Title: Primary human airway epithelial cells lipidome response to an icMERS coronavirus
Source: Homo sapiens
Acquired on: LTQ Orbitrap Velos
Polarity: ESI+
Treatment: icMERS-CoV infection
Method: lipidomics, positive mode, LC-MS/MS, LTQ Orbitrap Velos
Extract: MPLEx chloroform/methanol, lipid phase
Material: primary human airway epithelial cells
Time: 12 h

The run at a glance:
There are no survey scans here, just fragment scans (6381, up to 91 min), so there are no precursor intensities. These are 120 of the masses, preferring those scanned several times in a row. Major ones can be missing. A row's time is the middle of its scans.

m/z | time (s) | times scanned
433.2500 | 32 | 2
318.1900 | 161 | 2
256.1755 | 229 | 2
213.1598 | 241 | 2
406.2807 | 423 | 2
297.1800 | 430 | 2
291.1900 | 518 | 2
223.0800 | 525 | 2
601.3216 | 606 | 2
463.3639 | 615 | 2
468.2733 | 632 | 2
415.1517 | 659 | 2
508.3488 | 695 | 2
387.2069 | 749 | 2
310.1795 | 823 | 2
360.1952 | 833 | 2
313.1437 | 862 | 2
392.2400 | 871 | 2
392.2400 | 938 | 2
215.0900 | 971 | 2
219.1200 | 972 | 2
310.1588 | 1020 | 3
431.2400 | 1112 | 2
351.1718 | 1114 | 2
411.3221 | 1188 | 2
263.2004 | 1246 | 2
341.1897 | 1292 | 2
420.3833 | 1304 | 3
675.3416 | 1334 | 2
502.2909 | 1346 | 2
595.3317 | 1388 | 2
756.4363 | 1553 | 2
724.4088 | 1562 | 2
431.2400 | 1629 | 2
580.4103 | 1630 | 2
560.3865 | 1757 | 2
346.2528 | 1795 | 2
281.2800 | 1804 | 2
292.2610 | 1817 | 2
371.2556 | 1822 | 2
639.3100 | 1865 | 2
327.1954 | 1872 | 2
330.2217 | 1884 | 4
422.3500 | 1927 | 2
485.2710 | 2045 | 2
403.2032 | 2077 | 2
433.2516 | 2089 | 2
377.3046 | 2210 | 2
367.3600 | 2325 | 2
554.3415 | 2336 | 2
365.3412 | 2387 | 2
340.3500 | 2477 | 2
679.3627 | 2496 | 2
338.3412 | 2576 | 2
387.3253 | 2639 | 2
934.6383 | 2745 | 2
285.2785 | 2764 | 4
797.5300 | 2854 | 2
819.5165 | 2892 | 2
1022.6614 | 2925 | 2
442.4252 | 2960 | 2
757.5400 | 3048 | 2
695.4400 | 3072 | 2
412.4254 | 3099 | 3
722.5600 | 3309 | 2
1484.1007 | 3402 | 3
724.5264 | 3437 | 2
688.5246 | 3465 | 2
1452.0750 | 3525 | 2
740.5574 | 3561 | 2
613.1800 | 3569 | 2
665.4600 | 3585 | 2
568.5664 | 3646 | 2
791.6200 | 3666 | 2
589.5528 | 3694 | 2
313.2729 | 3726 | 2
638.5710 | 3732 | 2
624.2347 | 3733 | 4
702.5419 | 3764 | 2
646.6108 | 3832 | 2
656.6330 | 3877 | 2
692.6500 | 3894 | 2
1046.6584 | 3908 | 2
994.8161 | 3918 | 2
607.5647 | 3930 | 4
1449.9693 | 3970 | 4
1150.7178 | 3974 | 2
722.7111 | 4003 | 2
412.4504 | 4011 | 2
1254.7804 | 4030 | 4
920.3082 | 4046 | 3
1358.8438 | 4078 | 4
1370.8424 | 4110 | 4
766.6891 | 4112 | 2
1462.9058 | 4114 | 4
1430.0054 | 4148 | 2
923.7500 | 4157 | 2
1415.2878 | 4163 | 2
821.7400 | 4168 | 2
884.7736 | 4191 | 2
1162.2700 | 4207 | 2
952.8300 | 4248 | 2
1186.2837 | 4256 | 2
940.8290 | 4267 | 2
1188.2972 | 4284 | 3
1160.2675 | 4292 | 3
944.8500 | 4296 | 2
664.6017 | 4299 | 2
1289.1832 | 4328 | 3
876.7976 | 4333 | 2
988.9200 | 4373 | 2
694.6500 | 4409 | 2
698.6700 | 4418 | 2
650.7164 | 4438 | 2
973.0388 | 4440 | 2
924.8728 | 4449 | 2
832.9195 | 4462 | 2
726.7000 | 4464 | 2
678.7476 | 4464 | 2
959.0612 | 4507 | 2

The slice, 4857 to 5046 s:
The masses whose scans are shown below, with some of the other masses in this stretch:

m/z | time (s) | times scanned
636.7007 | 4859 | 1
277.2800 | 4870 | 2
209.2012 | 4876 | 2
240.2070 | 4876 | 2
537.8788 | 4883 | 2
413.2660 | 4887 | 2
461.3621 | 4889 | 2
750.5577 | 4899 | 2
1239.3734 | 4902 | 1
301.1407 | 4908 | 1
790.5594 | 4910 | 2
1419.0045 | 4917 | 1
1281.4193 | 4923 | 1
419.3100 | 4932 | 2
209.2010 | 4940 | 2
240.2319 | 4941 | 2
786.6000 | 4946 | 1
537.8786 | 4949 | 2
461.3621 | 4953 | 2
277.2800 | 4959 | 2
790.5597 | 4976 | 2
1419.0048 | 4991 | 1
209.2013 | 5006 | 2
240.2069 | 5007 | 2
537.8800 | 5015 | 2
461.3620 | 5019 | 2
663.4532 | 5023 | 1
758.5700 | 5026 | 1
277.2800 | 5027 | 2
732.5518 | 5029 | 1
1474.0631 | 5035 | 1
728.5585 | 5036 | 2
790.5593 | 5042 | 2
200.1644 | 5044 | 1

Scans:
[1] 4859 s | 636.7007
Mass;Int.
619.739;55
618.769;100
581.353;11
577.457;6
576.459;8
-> Likely inorganic or metal-containing ion. This scan alone may not settle the call.

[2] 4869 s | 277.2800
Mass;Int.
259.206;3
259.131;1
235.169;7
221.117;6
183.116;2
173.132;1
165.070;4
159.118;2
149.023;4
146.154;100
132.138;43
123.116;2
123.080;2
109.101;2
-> Unassigned.

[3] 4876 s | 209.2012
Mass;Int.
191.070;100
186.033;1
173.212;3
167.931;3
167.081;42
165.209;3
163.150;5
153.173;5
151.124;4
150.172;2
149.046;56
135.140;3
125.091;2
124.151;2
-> Composition C13H25N2+; not identified further. This scan alone may not settle the call. Much of the strong signal is not assigned to this ion.

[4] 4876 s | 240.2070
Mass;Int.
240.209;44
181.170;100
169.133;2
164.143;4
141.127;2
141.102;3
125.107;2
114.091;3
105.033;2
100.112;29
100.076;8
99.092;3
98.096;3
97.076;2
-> Formula only (level 4): C13H25N3O, [M+H]+.
Annotated peaks: 100.076 C5H10NO+ | 100.112 C6H14N+ | 181.170 C11H21N2+ | 240.209 C13H26N3O+ precursor

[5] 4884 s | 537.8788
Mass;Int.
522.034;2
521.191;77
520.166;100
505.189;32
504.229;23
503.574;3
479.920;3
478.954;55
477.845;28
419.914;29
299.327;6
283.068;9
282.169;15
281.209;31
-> Likely inorganic or metal-containing ion. This scan alone may not settle the call.

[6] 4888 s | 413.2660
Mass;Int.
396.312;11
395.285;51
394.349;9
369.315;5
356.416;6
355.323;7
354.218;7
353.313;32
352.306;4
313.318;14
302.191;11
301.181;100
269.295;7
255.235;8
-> Ion formula probably C24H38NaO4+.

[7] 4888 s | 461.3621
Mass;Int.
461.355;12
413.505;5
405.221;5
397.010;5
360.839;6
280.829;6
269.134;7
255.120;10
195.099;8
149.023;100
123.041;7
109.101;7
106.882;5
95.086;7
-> Ion formula probably C29H49O4+. The call may need more than this one scan.
Annotated peaks: 95.086 C7H11+ | 109.101 C8H13+ | 149.023 C8H5O3+

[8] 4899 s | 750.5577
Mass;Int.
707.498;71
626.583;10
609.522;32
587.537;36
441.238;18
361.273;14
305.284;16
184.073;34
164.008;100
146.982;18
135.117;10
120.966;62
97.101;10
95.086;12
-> Fragments with one fitting formula: 135.117 C10H15+, 97.101 C7H13+, 95.086 C7H11+.

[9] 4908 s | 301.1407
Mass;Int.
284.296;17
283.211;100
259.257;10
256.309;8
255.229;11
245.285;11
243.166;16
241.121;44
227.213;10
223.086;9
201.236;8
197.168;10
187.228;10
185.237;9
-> Ion formula probably C16H22NaO4+.

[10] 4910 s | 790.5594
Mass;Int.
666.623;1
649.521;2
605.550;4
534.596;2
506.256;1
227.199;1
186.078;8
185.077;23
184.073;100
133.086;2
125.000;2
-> Ion C42H81NO10P+, likely [M+H]+ of C42H80NO10P; structure open. Class: Glycerophospholipids.
Annotated peaks: 184.073 C5H15NO4P+

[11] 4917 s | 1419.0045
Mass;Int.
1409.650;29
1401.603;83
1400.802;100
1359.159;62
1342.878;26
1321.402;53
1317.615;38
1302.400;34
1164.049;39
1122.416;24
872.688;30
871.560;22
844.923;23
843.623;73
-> Ion formula probably C77H146NO17P2+. Much of the strong signal is not assigned to this ion.

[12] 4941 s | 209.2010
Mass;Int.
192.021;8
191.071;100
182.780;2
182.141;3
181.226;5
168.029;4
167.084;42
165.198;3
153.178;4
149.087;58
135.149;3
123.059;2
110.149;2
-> Composition C13H25N2+; not identified further. This scan alone may not settle the call. Much of the strong signal is not assigned to this ion.

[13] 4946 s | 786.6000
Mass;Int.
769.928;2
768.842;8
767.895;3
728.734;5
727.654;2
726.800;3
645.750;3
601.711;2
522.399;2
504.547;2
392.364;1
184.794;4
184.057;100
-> Ion formula probably C44H85NO8P+. This scan alone may not settle the call.

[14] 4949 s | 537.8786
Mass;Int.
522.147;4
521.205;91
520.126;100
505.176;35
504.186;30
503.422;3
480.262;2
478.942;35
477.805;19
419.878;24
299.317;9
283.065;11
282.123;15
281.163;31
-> Likely inorganic or metal-containing ion. This scan alone may not settle the call.

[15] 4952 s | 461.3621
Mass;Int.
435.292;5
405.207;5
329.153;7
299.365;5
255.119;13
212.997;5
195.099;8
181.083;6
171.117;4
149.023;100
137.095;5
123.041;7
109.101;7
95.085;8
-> Ion formula probably C29H49O4+. The call may need more than this one scan.
Annotated peaks: 95.085 C7H11+ | 109.101 C8H13+ | 149.023 C8H5O3+ | 171.117 C13H15+

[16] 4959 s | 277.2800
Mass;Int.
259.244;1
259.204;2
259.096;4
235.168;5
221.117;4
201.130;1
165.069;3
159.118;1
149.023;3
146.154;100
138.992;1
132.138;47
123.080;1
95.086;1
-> Unassigned.

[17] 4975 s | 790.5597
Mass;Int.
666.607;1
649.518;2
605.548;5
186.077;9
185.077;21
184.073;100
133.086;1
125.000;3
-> Ion C42H81NO10P+, likely [M+H]+ of C42H80NO10P; structure open. Class: Glycerophospholipids.
Annotated peaks: 184.073 C5H15NO4P+ | 605.548 C39H73O4+

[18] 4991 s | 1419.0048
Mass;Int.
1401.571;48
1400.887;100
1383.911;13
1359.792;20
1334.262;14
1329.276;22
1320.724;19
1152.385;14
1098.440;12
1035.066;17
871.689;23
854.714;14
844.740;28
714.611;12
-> Ion formula probably C77H146NO17P2+. Much of the strong signal is not assigned to this ion.

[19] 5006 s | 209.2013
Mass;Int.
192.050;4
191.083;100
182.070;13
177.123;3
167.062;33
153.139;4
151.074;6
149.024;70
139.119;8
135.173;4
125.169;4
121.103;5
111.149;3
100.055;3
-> Composition C13H25N2+; not identified further. This scan alone may not settle the call. Much of the strong signal is not assigned to this ion.

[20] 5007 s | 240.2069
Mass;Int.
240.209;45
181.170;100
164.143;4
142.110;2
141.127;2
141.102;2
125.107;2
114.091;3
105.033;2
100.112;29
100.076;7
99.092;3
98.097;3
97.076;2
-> C13H26N3O+ fits the precursor's mass; [M+H]+ of C13H25N3O. Structure not assigned.
Annotated peaks: 100.076 C5H10NO+ | 100.112 C6H14N+ | 181.170 C11H21N2+ | 240.209 C13H26N3O+ precursor

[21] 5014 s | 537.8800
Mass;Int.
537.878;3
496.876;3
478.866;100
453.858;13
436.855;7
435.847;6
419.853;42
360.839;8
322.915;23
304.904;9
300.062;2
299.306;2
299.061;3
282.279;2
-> Likely inorganic or metal-containing ion.

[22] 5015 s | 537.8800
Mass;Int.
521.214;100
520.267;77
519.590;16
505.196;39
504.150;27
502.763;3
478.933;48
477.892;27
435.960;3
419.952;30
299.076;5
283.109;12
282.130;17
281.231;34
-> Likely inorganic or metal-containing ion. This scan alone may not settle the call.

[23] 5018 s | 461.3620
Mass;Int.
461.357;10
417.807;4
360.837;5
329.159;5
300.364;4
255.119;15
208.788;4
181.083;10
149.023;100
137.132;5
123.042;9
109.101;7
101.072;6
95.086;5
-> Ion C29H49O4+, likely [M+H]+ of C29H48O4; structure open. This scan alone may not settle the call.
Annotated peaks: 95.086 C7H11+ | 109.101 C8H13+ | 137.132 C10H17+ | 149.023 C8H5O3+ | 461.357 C29H49O4+ precursor

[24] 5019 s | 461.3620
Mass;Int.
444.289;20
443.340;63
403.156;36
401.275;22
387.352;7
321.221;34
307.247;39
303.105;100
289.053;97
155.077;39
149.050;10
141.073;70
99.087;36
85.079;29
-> Ion formula probably C29H49O4+. This scan alone may not settle the call. Much of the strong signal is not assigned to this ion.

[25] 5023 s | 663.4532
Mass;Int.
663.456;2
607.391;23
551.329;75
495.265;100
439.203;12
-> Likely Tris(2,4-di-tert-butylphenyl)phosphate, CC(C)(C)c1ccc(OP(=O)(Oc2ccc(C(C)(C)C)cc2C(C)(C)C)Oc2ccc(C(C)(C)C)cc2C(C)(C)C)c(C(C)(C)C)c1 (C42H63O4P, [M+H]+). Class: Organic phosphoric acids and derivatives.
Annotated peaks: 439.203 C26H32O4P+ | 495.265 C30H40O4P+ | 551.329 C34H48O4P+ | 607.391 C38H56O4P+ | 663.456 C42H64O4P+ precursor
Chance of each structure for C42H63O4P [M+H]+: 0.80 Tris(2,4-di-tert-butylphenyl)phosphate, CC(C)(C)c1ccc(OP(=O)(Oc2ccc(C(C)(C)C)cc2C(C)(C)C)Oc2ccc(C(C)(C)C)cc2C(C)(C)C)c(C(C)(C)C)c1 | 0.04 tris(3,5-ditert-butylphenyl) phosphate, CC(C)(C)c1cc(OP(=O)(Oc2cc(C(C)(C)C)cc(C(C)(C)C)c2)Oc2cc(C(C)(C)C)cc(C(C)(C)C)c2)cc(C(C)(C)C)c1 | 0.16 something else

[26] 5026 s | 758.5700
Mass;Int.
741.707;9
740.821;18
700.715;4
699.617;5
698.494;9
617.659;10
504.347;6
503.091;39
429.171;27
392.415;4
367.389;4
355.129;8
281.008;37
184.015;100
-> Ion formula probably C42H81NO8P+.

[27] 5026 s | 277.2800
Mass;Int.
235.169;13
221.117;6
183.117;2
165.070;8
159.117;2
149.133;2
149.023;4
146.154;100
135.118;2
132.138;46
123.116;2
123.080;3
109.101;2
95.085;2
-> Not annotated.

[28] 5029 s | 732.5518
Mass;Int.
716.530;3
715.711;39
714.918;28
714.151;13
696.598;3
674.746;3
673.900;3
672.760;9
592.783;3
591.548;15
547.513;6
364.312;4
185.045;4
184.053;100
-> Ion formula probably C40H79NO8P+. Class: Glycerophospholipids.
Annotated peaks: 591.548 C35H76O4P+

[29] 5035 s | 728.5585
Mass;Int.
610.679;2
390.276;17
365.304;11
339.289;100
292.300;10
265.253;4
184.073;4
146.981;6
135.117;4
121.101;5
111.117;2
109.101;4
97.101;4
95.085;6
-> Ion C41H79NO7P+, likely [M+H]+ of C41H78NO7P; structure open. Class: Glycerophospholipids.
Annotated peaks: 95.085 C7H11+ | 97.101 C7H13+ | 109.101 C8H13+ | 121.101 C9H13+ | 135.117 C10H15+ | 184.073 C5H15NO4P+ | 265.253 C18H33O+ | 292.300 C20H38N+ | 339.289 C21H39O3+ | 365.304 C23H41O3+ | 390.276 C20H41NO4P+

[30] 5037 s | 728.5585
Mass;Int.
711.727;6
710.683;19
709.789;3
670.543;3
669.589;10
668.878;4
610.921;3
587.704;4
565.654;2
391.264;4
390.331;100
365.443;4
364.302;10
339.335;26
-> Composition C41H79NO7P+; not identified further. This scan alone may not settle the call.

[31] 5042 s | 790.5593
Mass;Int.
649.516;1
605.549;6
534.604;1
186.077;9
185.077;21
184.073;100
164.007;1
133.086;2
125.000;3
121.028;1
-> Ion C42H81NO10P+, likely [M+H]+ of C42H80NO10P; structure open. Class: Glycerophospholipids.
Annotated peaks: 184.073 C5H15NO4P+ | 605.549 C39H73O4+

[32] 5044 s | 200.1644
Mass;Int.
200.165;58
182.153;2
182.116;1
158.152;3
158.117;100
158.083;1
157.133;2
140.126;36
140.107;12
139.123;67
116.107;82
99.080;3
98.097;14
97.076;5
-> Ion C11H22NO2+, likely [M+H]+ of C11H21NO2; structure open.
Annotated peaks: 98.097 C6H12N+ | 116.107 C6H14NO+ | 140.107 C8H14NO+ | 158.117 C8H16NO2+ | 200.165 C11H22NO2+ precursor

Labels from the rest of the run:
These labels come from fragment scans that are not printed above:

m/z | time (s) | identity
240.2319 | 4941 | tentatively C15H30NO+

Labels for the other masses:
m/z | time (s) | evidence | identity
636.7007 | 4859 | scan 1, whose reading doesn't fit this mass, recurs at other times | unknown (perhaps background, or a peak's tail)
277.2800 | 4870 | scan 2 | unknown
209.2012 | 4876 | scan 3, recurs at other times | probably C13H25N2+ (the spectrum may be mixed) (perhaps background, or a peak's tail)
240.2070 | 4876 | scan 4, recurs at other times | probably C13H25N3O [M+H]+ (perhaps background, or a peak's tail)
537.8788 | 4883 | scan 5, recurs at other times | probably an inorganic or metal-containing ion (perhaps background, or a peak's tail)
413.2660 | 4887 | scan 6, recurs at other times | tentatively C24H38NaO4+ (perhaps background, or a peak's tail)
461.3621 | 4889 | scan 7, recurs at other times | tentatively C29H49O4+ (perhaps background, or a peak's tail)
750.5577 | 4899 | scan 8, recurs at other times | unknown (perhaps background, or a peak's tail)
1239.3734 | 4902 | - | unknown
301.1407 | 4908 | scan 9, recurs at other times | tentatively C16H22NaO4+ (perhaps background, or a peak's tail)
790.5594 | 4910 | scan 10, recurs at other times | probably C42H80NO10P [M+H]+ (perhaps background, or a peak's tail)
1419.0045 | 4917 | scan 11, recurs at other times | tentatively C77H146NO17P2+ (the spectrum may be mixed) (perhaps background, or a peak's tail)
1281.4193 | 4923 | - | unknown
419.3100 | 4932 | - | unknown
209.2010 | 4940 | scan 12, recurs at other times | probably C13H25N2+ (the spectrum may be mixed) (perhaps background, or a peak's tail)
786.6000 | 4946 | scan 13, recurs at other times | tentatively C44H85NO8P+ (perhaps background, or a peak's tail)
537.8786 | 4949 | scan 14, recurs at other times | probably an inorganic or metal-containing ion (perhaps background, or a peak's tail)
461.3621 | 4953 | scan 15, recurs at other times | tentatively C29H49O4+ (perhaps background, or a peak's tail)
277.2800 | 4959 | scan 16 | unknown
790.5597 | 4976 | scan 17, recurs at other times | probably C42H80NO10P [M+H]+ (perhaps background, or a peak's tail)
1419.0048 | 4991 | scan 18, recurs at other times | tentatively C77H146NO17P2+ (the spectrum may be mixed) (perhaps background, or a peak's tail)
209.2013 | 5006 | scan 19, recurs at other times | probably C13H25N2+ (the spectrum may be mixed) (perhaps background, or a peak's tail)
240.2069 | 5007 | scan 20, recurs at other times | probably C13H25N3O [M+H]+ (perhaps background, or a peak's tail)
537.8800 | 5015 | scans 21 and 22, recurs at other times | probably an inorganic or metal-containing ion (perhaps background, or a peak's tail)
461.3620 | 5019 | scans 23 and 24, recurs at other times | probably C29H48O4 [M+H]+ (perhaps background, or a peak's tail)
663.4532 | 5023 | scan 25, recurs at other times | likely Tris(2,4-di-tert-butylphenyl)phosphate, C42H63O4P [M+H]+, usually a lab contaminant (perhaps background, or a peak's tail)
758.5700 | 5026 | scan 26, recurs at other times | tentatively C42H81NO8P+ (perhaps background, or a peak's tail)
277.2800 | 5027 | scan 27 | unknown
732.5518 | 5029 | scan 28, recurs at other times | tentatively C40H79NO8P+ (perhaps background, or a peak's tail)
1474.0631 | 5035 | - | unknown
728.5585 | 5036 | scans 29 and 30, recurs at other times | probably C41H78NO7P [M+H]+ (perhaps background, or a peak's tail)
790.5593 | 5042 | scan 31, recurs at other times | probably C42H80NO10P [M+H]+ (perhaps background, or a peak's tail)
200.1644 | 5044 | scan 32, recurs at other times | probably C11H21NO2 [M+H]+ (perhaps background, or a peak's tail)